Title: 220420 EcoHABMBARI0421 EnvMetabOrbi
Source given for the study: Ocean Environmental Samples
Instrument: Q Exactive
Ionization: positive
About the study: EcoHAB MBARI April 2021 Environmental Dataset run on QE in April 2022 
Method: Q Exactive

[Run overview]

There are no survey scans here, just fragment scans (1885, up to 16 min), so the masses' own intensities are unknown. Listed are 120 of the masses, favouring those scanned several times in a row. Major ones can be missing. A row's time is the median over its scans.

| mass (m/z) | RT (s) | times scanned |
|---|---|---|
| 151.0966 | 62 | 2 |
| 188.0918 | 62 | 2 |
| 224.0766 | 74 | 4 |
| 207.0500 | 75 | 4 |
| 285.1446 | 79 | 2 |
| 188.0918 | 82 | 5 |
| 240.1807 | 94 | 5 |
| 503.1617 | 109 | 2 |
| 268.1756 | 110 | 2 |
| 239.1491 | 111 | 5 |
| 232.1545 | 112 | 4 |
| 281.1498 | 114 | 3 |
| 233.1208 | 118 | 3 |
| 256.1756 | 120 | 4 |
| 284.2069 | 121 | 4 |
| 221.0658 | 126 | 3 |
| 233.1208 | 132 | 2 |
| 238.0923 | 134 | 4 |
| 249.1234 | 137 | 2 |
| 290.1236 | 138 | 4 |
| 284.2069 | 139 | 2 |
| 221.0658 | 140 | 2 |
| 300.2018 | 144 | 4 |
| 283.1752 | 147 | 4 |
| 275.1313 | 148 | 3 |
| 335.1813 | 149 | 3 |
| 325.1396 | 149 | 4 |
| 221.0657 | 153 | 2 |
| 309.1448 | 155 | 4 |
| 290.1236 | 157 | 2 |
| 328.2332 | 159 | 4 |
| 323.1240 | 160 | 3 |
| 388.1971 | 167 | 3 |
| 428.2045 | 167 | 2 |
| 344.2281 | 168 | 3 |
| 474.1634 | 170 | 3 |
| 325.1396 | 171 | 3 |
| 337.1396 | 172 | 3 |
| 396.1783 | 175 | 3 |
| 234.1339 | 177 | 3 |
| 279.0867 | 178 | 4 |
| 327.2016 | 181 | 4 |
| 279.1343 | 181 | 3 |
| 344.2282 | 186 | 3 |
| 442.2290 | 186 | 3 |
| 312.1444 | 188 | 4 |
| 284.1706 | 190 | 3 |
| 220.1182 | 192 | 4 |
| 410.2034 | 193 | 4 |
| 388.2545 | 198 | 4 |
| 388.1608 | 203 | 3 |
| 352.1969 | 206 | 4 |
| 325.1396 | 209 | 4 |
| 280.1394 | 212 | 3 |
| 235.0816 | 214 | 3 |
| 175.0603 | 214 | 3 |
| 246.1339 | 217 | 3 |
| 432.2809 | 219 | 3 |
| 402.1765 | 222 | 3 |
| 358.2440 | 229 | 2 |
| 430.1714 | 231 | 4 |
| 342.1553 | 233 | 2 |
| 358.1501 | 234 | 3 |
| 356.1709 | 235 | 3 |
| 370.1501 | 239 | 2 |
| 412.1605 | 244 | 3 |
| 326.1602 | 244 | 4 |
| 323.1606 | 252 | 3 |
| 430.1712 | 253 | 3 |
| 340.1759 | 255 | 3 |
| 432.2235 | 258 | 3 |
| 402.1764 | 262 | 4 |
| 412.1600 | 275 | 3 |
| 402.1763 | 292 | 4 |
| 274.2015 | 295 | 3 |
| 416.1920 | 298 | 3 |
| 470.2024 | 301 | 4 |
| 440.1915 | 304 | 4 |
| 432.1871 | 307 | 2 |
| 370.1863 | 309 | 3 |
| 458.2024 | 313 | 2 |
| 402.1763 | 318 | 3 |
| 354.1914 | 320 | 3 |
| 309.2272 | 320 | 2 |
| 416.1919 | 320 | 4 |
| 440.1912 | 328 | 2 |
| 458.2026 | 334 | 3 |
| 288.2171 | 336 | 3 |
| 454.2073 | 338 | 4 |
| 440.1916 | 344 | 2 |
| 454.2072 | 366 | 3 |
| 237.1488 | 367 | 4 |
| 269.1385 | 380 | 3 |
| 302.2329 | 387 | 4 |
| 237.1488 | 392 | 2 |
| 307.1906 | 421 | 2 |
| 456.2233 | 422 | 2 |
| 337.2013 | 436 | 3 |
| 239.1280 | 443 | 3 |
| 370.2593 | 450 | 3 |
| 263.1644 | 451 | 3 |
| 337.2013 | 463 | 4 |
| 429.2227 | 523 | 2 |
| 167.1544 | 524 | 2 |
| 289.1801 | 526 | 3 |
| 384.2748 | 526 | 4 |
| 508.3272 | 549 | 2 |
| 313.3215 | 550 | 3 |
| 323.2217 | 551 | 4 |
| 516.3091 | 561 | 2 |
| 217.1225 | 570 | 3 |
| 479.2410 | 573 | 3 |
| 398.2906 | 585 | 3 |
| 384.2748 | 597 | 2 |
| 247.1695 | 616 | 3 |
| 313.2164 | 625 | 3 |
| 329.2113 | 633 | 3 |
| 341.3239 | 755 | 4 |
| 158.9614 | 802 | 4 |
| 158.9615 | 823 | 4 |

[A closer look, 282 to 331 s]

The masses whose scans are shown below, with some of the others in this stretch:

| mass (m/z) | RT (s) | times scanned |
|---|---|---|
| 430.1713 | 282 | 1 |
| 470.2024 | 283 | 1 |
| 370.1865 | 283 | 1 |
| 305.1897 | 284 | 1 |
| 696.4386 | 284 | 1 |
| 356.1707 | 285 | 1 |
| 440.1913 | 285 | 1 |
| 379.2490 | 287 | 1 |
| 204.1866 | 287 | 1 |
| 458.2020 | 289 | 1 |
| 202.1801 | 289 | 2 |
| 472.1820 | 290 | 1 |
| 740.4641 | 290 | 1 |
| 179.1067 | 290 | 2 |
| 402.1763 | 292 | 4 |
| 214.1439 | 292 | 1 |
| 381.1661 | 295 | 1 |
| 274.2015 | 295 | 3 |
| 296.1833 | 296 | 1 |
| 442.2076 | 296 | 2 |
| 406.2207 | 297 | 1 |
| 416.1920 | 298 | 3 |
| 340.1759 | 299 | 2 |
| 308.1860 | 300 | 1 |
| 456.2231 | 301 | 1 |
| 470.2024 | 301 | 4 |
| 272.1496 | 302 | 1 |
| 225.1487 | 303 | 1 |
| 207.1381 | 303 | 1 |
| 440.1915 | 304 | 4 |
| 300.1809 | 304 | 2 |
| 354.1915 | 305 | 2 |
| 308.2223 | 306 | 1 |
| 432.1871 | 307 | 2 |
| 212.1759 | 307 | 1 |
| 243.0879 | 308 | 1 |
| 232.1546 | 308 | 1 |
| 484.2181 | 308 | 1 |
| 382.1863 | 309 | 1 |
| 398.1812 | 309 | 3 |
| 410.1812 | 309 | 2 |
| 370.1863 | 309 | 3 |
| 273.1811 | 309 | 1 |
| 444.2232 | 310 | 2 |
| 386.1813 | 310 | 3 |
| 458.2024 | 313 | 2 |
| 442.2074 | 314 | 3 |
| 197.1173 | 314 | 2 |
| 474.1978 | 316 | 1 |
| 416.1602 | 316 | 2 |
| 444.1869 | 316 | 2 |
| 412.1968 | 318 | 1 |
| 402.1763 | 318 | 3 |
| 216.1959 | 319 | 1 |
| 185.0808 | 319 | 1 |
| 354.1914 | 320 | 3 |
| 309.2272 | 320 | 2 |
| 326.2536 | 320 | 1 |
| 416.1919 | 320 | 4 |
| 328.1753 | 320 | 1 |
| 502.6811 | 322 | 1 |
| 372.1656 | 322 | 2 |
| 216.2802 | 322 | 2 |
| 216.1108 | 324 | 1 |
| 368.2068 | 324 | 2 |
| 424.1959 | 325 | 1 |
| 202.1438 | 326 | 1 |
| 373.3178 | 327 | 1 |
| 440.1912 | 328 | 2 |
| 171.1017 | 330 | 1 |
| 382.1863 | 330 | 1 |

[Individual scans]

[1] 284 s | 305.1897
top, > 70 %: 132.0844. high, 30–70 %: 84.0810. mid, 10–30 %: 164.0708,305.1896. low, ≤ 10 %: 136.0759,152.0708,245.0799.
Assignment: Tentative formulas, best first: C14H29N2O3S+, score 0.51. Top candidate: [M+H]+ of C14H28N2O3S. Assuming C14H29N2O3S+: assigned ions: 164.0708 C9H10NO2+, 136.0759 C8H10NO+, 132.0844 C6H14NS+, 84.0810 C5H10N+.

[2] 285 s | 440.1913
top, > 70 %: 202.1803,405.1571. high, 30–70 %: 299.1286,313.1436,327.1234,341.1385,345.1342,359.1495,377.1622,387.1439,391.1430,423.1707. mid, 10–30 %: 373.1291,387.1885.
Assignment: The ion is C21H30NO9+.
Peak assignments: 202.1803 = C11H24NO2+; 299.1286 = C18H19O4+; 313.1436 = C19H21O4+; 327.1234 = C19H19O5+; 341.1385 = C20H21O5+; 345.1342 = C19H21O6+; 359.1495 = C20H23O6+; 373.1291 = C20H21O7+; 387.1439 = C21H23O7+ (2 H2O + NH3 lost); 387.1885 = C18H29NO8+•

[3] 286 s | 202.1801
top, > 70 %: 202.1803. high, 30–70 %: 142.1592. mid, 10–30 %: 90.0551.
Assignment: Ion C11H24NO2+, likely [M+H]+ of C11H23NO2; structure open. Likely class: Carboxylic acids and derivatives.
Peak assignments: 90.0551 = C3H8NO2+; 142.1592 = C9H20N+ (C2H4O2 lost); 202.1803 = precursor

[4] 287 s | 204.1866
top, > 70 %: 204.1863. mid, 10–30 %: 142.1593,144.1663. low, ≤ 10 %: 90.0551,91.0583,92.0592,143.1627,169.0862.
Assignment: Losses from the precursor: C2H4O2 to 144.1663.

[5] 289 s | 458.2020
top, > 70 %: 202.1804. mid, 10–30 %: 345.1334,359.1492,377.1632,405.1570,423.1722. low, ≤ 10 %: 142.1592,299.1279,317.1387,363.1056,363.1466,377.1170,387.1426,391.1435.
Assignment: Ion formula probably C21H32NO10+.
Peak assignments: 202.1804 = C11H24NO2+; 299.1279 = C18H19O4+; 317.1387 = C18H21O5+; 345.1334 = C19H21O6+; 359.1492 = C20H23O6+

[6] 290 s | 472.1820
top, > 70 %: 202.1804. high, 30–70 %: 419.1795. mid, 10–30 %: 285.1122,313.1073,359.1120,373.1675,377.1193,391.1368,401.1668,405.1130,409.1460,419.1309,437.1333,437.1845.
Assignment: The ion is C21H30NO11+.

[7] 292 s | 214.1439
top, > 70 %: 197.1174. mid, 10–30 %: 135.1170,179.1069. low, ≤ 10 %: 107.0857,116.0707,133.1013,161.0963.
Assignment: [M+NH4]+ of C11H16O3, probably Loliolide, CC1(C)CC(O)CC2(C)OC(=O)C=C12.
Peak assignments: 107.0857 = C8H11+; 133.1013 = C10H13+; 135.1170 = C10H15+ (CH5NO3 lost); 161.0963 = C11H13O+ (2 H2O + NH3 lost); 179.1069 = C11H15O2+ (H2O + NH3 lost); 197.1174 = C11H17O3+ (NH3 lost)
Candidates for C11H16O3 [M+NH4]+, with the chance of each: Loliolide, CC1(C)CC(O)CC2(C)OC(=O)C=C12: 0.77; 8-hydroxy-5,5-dimethyl-4-oxatricyclo[5.2.1.02,6]decan-3-one, CC1(C)OC(=O)C2C3CC(O)C(C3)C21: 0.07; not listed: 0.16

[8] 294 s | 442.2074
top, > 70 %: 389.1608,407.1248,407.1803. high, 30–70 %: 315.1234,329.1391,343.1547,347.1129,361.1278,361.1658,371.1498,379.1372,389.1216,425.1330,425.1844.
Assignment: Ion C21H32NO9+, likely [M+NH4]+ of C21H28O9; structure open.

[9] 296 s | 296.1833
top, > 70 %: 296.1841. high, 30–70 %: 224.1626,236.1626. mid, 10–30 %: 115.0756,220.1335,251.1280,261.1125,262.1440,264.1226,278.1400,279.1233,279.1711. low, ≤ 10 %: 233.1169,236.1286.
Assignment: Ion C14H27NNaO4+, likely [M+Na]+ of C14H27NO4; structure open.

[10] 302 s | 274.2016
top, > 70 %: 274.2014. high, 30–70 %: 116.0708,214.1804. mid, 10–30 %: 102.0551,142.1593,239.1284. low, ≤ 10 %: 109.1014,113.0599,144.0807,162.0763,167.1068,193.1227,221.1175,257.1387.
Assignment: Appears at about the same time as scan 9, and together they fit one molecule, C14H27NO4, as [M+Na]+ there and [M+H]+ here. The ion is then C14H28NO4+.
Peak assignments: 102.0551 = C4H8NO2+; 109.1014 = C8H13+; 113.0599 = C6H9O2+; 116.0708 = C5H10NO2+; 142.1593 = C9H20N+; 144.0807 = C10H10N+; 162.0763 = C6H12NO4+; 193.1227 = C12H17O2+; 214.1804 = C12H24NO2+ (C2H4O2 lost); 274.2014 = precursor
Candidates for C14H27NO4 [M+H]+, with the chance of each: 3-[2-carboxyethyl(octyl)amino]propanoic acid, CCCCCCCCN(CCC(=O)O)CCC(=O)O: 0.14; not listed: 0.86

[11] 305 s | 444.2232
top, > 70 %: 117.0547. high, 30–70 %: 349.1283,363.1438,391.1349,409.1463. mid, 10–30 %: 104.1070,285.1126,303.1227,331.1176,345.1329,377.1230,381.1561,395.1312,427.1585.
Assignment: The ion is C21H34NO9+.

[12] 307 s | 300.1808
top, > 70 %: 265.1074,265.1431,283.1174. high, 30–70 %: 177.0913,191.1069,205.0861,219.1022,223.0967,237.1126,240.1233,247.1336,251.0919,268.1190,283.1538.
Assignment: The ion is C15H26NO5+.
Peak assignments: 191.1069 = C12H15O2+; 205.0861 = C12H13O3+; 219.1022 = C13H15O3+; 223.0967 = C12H15O4+; 237.1126 = C13H17O4+; 240.1233 = C12H18NO4+ (C3H8O lost); 247.1336 = C15H19O3+ (2 H2O + NH3 lost); 265.1431 = C15H21O4+ (H2O + NH3 lost); 283.1538 = C15H23O5+ (NH3 lost)

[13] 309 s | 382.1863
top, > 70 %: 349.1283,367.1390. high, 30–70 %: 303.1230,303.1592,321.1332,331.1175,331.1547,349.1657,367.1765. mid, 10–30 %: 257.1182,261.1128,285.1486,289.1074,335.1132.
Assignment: Ion formula probably C19H28NO7+.
Peak assignments: 257.1182 = C16H17O3+; 261.1128 = C15H17O4+; 285.1486 = C18H21O3+; 289.1074 = C16H17O5+; 303.1230 = C17H19O5+; 303.1592 = C18H23O4+ (CH5NO3 lost); 321.1332 = C17H21O6+ (C2H7NO lost)

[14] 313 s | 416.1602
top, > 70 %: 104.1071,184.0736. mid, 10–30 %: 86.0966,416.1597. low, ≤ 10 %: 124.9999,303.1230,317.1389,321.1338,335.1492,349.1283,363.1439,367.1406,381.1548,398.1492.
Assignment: Low-mass fragments fit 104.1071 C5H14NO+, 86.0966 C5H12N+. Possible markers: 104.1071 (choline). Tentative formulas, best first: C15H32NO8P2+, score 0.13; C20H28NNaO5P+, score 0.09.

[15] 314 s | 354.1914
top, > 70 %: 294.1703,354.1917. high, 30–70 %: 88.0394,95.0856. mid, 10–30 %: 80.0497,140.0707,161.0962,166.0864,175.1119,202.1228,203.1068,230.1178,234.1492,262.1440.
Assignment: The ion is C18H28NO6+.
Peak assignments: 80.0497 = C5H6N+; 88.0394 = C3H6NO2+; 95.0856 = C7H11+; 140.0707 = C7H10NO2+; 161.0962 = C11H13O+; 166.0864 = C9H12NO2+; 175.1119 = C12H15O+; 202.1228 = C13H16NO+; 203.1068 = C13H15O2+; 234.1492 = C14H20NO2+; 262.1440 = C15H20NO3+ (C3H8O3 lost); 294.1703 = C16H24NO4+ (C2H4O2 lost); 354.1917 = precursor

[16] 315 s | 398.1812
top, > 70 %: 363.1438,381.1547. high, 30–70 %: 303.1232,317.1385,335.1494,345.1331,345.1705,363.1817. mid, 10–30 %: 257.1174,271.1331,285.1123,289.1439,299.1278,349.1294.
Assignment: Ion C19H28NO8+, likely [M+NH4]+ of C19H24O8; structure open.
Peak assignments: 257.1174 = C16H17O3+; 271.1331 = C17H19O3+; 285.1123 = C17H17O4+; 289.1439 = C17H21O4+; 299.1278 = C18H19O4+; 303.1232 = C17H19O5+; 317.1385 = C18H21O5+; 335.1494 = C18H23O6+ (CH5NO2 lost); 345.1331 = C19H21O6+ (2 H2O + NH3 lost); 349.1294 = C18H21O7+; 363.1438 = C19H23O7+ (H2O + NH3 lost); 381.1547 = C19H25O8+ (NH3 lost)

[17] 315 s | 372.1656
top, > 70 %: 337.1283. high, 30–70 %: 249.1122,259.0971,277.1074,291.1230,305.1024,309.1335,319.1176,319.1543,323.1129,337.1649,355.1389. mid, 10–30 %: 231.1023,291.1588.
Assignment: Ion C17H26NO8+, likely [M+NH4]+ of C17H22O8; structure open.
Peak assignments: 231.1023 = C14H15O3+; 249.1122 = C14H17O4+; 259.0971 = C15H15O4+; 277.1074 = C15H17O5+; 291.1230 = C16H19O5+; 305.1024 = C16H17O6+; 309.1335 = C16H21O6+ (CH5NO2 lost); 319.1176 = C17H19O6+ (2 H2O + NH3 lost); 323.1129 = C16H19O7+; 337.1283 = C17H21O7+ (H2O + NH3 lost); 355.1389 = C17H23O8+ (NH3 lost)

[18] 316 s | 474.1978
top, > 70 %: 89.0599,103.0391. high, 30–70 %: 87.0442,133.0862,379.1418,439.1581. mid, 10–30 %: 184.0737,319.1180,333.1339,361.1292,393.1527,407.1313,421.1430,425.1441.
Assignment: Ion formula probably C21H32NO11+.
Peak assignments: 87.0442 = C4H7O2+; 89.0599 = C4H9O2+; 103.0391 = C4H7O3+; 133.0862 = C6H13O3+; 333.1339 = C18H21O6+; 361.1292 = C19H21O7+; 425.1441 = C20H25O10+

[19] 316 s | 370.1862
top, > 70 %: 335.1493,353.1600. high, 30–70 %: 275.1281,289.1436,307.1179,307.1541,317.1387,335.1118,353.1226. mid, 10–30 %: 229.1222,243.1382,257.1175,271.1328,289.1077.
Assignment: Ion C18H28NO7+, likely [M+NH4]+ of C18H24O7; structure open.
Peak assignments: 229.1222 = C15H17O2+; 243.1382 = C16H19O2+; 257.1175 = C16H17O3+; 271.1328 = C17H19O3+; 275.1281 = C16H19O4+; 289.1077 = C16H17O5+; 289.1436 = C17H21O4+; 307.1179 = C16H19O6+; 307.1541 = C17H23O5+ (CH5NO2 lost); 317.1387 = C18H21O5+ (2 H2O + NH3 lost); 335.1493 = C18H23O6+ (H2O + NH3 lost); 353.1600 = C18H25O7+ (NH3 lost)

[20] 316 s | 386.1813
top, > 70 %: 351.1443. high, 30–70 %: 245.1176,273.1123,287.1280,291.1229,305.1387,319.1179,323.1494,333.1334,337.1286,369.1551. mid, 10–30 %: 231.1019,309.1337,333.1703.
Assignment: Ion C18H28NO8+, likely [M+NH4]+ of C18H24O8; structure open.
Peak assignments: 245.1176 = C15H17O3+; 273.1123 = C16H17O4+; 287.1280 = C17H19O4+; 291.1229 = C16H19O5+; 305.1387 = C17H21O5+; 309.1337 = C16H21O6+ (C2H7NO2 lost); 319.1179 = C17H19O6+; 323.1494 = C17H23O6+ (CH5NO2 lost); 333.1334 = C18H21O6+ (2 H2O + NH3 lost); 337.1286 = C17H21O7+; 351.1443 = C18H23O7+ (H2O + NH3 lost); 369.1551 = C18H25O8+ (NH3 lost)

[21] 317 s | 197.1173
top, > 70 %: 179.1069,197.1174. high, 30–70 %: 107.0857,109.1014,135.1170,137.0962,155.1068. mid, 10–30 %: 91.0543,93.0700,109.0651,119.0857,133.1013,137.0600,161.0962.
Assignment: [M+H]+ of C11H16O3; best candidate, uncertain: Loliolide, CC1(C)CC(O)CC2(C)OC(=O)C=C12.
Peak assignments: 91.0543 = C7H7+; 93.0700 = C7H9+; 107.0857 = C8H11+ (C3H6O3 lost); 109.0651 = C7H9O+ (C4H8O2 lost); 109.1014 = C8H13+ (C3H4O3 lost); 119.0857 = C9H11+ (C2H6O3 lost); 133.1013 = C10H13+ (CH2O2 + H2O lost); 135.1170 = C10H15+ (CH2O3 lost); 137.0600 = C8H9O2+ (C3H8O lost); 137.0962 = C9H13O+ (C2H4O2 lost); 155.1068 = C9H15O2+ (C2H2O lost); 161.0962 = C11H13O+ (2 H2O lost); 179.1069 = C11H15O2+ (H2O lost); 197.1174 = precursor
Candidates for C11H16O3 [M+H]+, with the chance of each: Loliolide, CC1(C)CC(O)CC2(C)OC(=O)C=C12: 0.53; 2-acetyl-4,4,6-trimethylcyclohexane-1,3-dione, CC(=O)C1C(=O)C(C)CC(C)(C)C1=O: 0.03; not listed: 0.44

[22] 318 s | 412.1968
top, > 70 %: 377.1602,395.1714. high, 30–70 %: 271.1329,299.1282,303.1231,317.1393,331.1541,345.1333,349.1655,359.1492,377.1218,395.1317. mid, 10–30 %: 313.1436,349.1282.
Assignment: Ion C20H30NO8+, likely [M+NH4]+ of C20H26O8; structure open.
Peak assignments: 271.1329 = C17H19O3+; 299.1282 = C18H19O4+; 303.1231 = C17H19O5+; 313.1436 = C19H21O4+; 317.1393 = C18H21O5+; 331.1541 = C19H23O5+; 345.1333 = C19H21O6+; 349.1282 = C18H21O7+; 349.1655 = C19H25O6+ (CH5NO2 lost); 359.1492 = C20H23O6+ (2 H2O + NH3 lost); 377.1602 = C20H25O7+ (H2O + NH3 lost); 395.1714 = C20H27O8+ (NH3 lost)

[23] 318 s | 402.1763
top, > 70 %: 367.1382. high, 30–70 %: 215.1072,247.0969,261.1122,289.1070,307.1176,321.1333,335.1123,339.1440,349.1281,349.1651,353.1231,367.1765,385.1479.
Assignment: The ion is C18H28NO9+.
Peak assignments: 215.1072 = C14H15O2+; 261.1122 = C15H17O4+; 289.1070 = C16H17O5+; 307.1176 = C16H19O6+; 321.1333 = C17H21O6+; 335.1123 = C17H19O7+; 339.1440 = C17H23O7+ (CH5NO2 lost); 349.1281 = C18H21O7+ (2 H2O + NH3 lost); 353.1231 = C17H21O8+; 367.1382 = C18H23O8+ (H2O + NH3 lost)

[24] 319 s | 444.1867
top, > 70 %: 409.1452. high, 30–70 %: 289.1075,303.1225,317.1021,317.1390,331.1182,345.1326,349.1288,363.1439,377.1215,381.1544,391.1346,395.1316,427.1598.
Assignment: The ion is C20H30NO10+.
Peak assignments: 303.1225 = C17H19O5+; 317.1021 = C17H17O6+; 317.1390 = C18H21O5+; 331.1182 = C18H19O6+; 345.1326 = C19H21O6+; 349.1288 = C18H21O7+; 363.1439 = C19H23O7+; 381.1544 = C19H25O8+ (CH5NO2 lost); 427.1598 = C20H27O10+ (NH3 lost)

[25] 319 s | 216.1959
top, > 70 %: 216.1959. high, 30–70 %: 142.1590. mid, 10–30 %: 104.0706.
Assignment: Ion C12H26NO2+, likely [M+H]+ of C12H25NO2; structure open. Likely class: Carboxylic acids and derivatives.
Peak assignments: 104.0706 = C4H10NO2+; 142.1590 = C9H20N+ (C3H6O2 lost); 216.1959 = precursor

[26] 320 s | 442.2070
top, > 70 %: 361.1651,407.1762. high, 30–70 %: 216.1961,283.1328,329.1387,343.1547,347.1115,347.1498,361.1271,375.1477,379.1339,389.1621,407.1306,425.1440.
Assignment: The ion is C21H32NO9+.

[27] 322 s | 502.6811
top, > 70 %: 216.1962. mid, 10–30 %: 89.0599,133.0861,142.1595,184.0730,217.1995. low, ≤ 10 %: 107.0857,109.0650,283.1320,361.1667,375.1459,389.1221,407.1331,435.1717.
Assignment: Low-mass fragments fit 142.1595 C9H20N+, 133.0861 C6H13O3+, 109.0650 C7H9O+, 107.0857 C8H11+, 89.0599 C4H9O2+. Possible markers: 89.0599 (polyethylene glycol unit).

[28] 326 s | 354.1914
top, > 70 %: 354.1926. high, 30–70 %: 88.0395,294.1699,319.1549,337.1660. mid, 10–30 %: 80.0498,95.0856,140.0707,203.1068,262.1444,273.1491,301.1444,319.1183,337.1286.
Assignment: The ion is C18H28NO6+.
Peak assignments: 95.0856 = C7H11+; 203.1068 = C13H15O2+; 262.1444 = C15H20NO3+ (C3H8O3 lost); 273.1491 = C17H21O3+; 294.1699 = C16H24NO4+ (C2H4O2 lost); 301.1444 = C18H21O4+ (2 H2O + NH3 lost); 319.1549 = C18H23O5+ (H2O + NH3 lost); 337.1660 = C18H25O6+ (NH3 lost); 354.1926 = precursor

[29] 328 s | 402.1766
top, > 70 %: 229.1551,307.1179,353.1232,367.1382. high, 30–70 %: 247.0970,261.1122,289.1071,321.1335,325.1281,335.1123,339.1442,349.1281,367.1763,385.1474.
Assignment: The ion is C18H28NO9+.
Peak assignments: 261.1122 = C15H17O4+; 289.1071 = C16H17O5+; 307.1179 = C16H19O6+; 321.1335 = C17H21O6+; 325.1281 = C16H21O7+ (C2H7NO2 lost); 335.1123 = C17H19O7+; 339.1442 = C17H23O7+ (CH5NO2 lost); 349.1281 = C18H21O7+ (2 H2O + NH3 lost); 353.1232 = C17H21O8+; 367.1382 = C18H23O8+ (H2O + NH3 lost)

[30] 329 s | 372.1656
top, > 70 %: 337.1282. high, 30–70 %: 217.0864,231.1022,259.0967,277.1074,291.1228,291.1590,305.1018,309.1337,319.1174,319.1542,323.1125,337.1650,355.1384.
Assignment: Ion C17H26NO8+, likely [M+NH4]+ of C17H22O8; structure open.
Peak assignments: 231.1022 = C14H15O3+; 259.0967 = C15H15O4+; 277.1074 = C15H17O5+; 291.1228 = C16H19O5+; 305.1018 = C16H17O6+; 309.1337 = C16H21O6+ (CH5NO2 lost); 319.1174 = C17H19O6+ (2 H2O + NH3 lost); 323.1125 = C16H19O7+; 337.1282 = C17H21O7+ (H2O + NH3 lost); 355.1384 = C17H23O8+ (NH3 lost)

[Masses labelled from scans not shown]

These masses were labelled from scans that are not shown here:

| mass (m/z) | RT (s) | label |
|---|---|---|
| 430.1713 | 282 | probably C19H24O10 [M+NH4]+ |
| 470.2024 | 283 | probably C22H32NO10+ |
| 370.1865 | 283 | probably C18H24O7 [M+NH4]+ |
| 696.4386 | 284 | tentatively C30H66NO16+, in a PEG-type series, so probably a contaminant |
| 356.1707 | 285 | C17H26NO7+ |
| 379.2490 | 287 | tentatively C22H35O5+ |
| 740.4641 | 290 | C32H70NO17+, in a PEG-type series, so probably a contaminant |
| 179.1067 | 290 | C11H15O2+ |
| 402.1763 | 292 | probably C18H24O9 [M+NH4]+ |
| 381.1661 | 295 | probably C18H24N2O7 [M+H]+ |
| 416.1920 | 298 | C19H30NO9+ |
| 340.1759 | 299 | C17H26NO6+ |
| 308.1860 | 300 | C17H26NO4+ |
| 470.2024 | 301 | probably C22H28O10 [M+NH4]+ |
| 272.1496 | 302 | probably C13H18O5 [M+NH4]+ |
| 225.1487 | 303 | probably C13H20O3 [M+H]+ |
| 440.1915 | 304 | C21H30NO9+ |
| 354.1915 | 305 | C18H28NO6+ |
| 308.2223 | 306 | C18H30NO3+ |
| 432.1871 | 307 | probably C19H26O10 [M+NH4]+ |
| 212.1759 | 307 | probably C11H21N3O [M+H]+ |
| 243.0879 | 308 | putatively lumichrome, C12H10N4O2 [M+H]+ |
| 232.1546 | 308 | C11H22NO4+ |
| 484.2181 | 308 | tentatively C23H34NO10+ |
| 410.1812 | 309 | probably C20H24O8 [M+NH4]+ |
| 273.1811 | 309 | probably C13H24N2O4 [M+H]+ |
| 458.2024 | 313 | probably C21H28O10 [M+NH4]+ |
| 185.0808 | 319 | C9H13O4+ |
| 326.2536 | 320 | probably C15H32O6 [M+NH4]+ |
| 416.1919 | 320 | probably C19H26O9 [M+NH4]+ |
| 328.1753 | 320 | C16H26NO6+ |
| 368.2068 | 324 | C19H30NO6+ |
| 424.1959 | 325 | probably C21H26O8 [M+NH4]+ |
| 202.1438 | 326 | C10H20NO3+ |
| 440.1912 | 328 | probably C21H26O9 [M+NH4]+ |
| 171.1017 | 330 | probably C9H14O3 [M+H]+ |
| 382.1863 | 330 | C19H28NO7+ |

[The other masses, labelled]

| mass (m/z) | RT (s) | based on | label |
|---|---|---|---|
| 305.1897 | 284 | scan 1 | not assigned |
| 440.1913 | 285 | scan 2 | C21H30NO9+ |
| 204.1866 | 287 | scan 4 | not assigned |
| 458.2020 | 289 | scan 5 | tentatively C21H32NO10+ |
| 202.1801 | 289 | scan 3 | probably C11H23NO2 [M+H]+ |
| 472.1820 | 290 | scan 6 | probably C21H30NO11+ |
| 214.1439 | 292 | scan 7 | likely Loliolide, C11H16O3 [M+NH4]+ |
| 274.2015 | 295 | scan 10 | probably C14H27NO4 [M+H]+ |
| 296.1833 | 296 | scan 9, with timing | probably [M+Na]+ of the molecule that gives 274.2015 (C14H27NO4) |
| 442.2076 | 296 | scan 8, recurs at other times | probably C21H28O9 [M+NH4]+ (perhaps background, or a peak's tail) |
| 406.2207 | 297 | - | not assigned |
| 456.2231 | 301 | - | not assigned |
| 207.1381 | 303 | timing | probably [M+H-H2O]+ of the molecule that gives 225.1487 (C13H20O3) |
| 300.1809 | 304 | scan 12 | C15H26NO5+ |
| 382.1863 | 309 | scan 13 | tentatively C19H28NO7+ |
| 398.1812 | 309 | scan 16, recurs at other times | probably C19H24O8 [M+NH4]+ (perhaps background, or a peak's tail) |
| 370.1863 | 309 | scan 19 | probably C18H24O7 [M+NH4]+ |
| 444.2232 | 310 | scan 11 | probably C21H34NO9+ |
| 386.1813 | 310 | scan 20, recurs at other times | probably C18H24O8 [M+NH4]+ (perhaps background, or a peak's tail) |
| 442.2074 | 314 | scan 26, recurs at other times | probably C21H32NO9+ (perhaps background, or a peak's tail) |
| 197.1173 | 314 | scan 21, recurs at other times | tentatively Loliolide, C11H16O3 [M+H]+ (perhaps background, or a peak's tail) |
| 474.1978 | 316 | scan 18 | tentatively C21H32NO11+ |
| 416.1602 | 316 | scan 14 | not assigned |
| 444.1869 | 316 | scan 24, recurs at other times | C20H30NO10+ (perhaps background, or a peak's tail) |
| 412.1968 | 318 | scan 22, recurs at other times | probably C20H26O8 [M+NH4]+ (perhaps background, or a peak's tail) |
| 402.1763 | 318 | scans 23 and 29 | C18H28NO9+ |
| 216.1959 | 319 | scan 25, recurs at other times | probably C12H25NO2 [M+H]+ (perhaps background, or a peak's tail) |
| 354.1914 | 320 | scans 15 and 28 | C18H28NO6+ |
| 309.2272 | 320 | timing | probably [M+H]+ of the molecule that gives 326.2536 (C15H32O6) |
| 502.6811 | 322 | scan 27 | not assigned |
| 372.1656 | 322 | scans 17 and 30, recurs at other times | probably C17H22O8 [M+NH4]+ (perhaps background, or a peak's tail) |
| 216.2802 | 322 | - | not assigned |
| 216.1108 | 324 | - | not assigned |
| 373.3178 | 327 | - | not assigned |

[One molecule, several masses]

- At 295 s, 2 masses probably come from one molecule, C14H27NO4: 274.2015 [M+H]+ and 296.1833 [M+Na]+.
- At 303 s, 2 masses probably come from one molecule, C13H20O3: 225.1487 [M+H]+ and 207.1381 [M+H-H2O]+.
- At 320 s, 2 masses probably come from one molecule, C15H32O6: 326.2536 [M+NH4]+ and 309.2272 [M+H]+.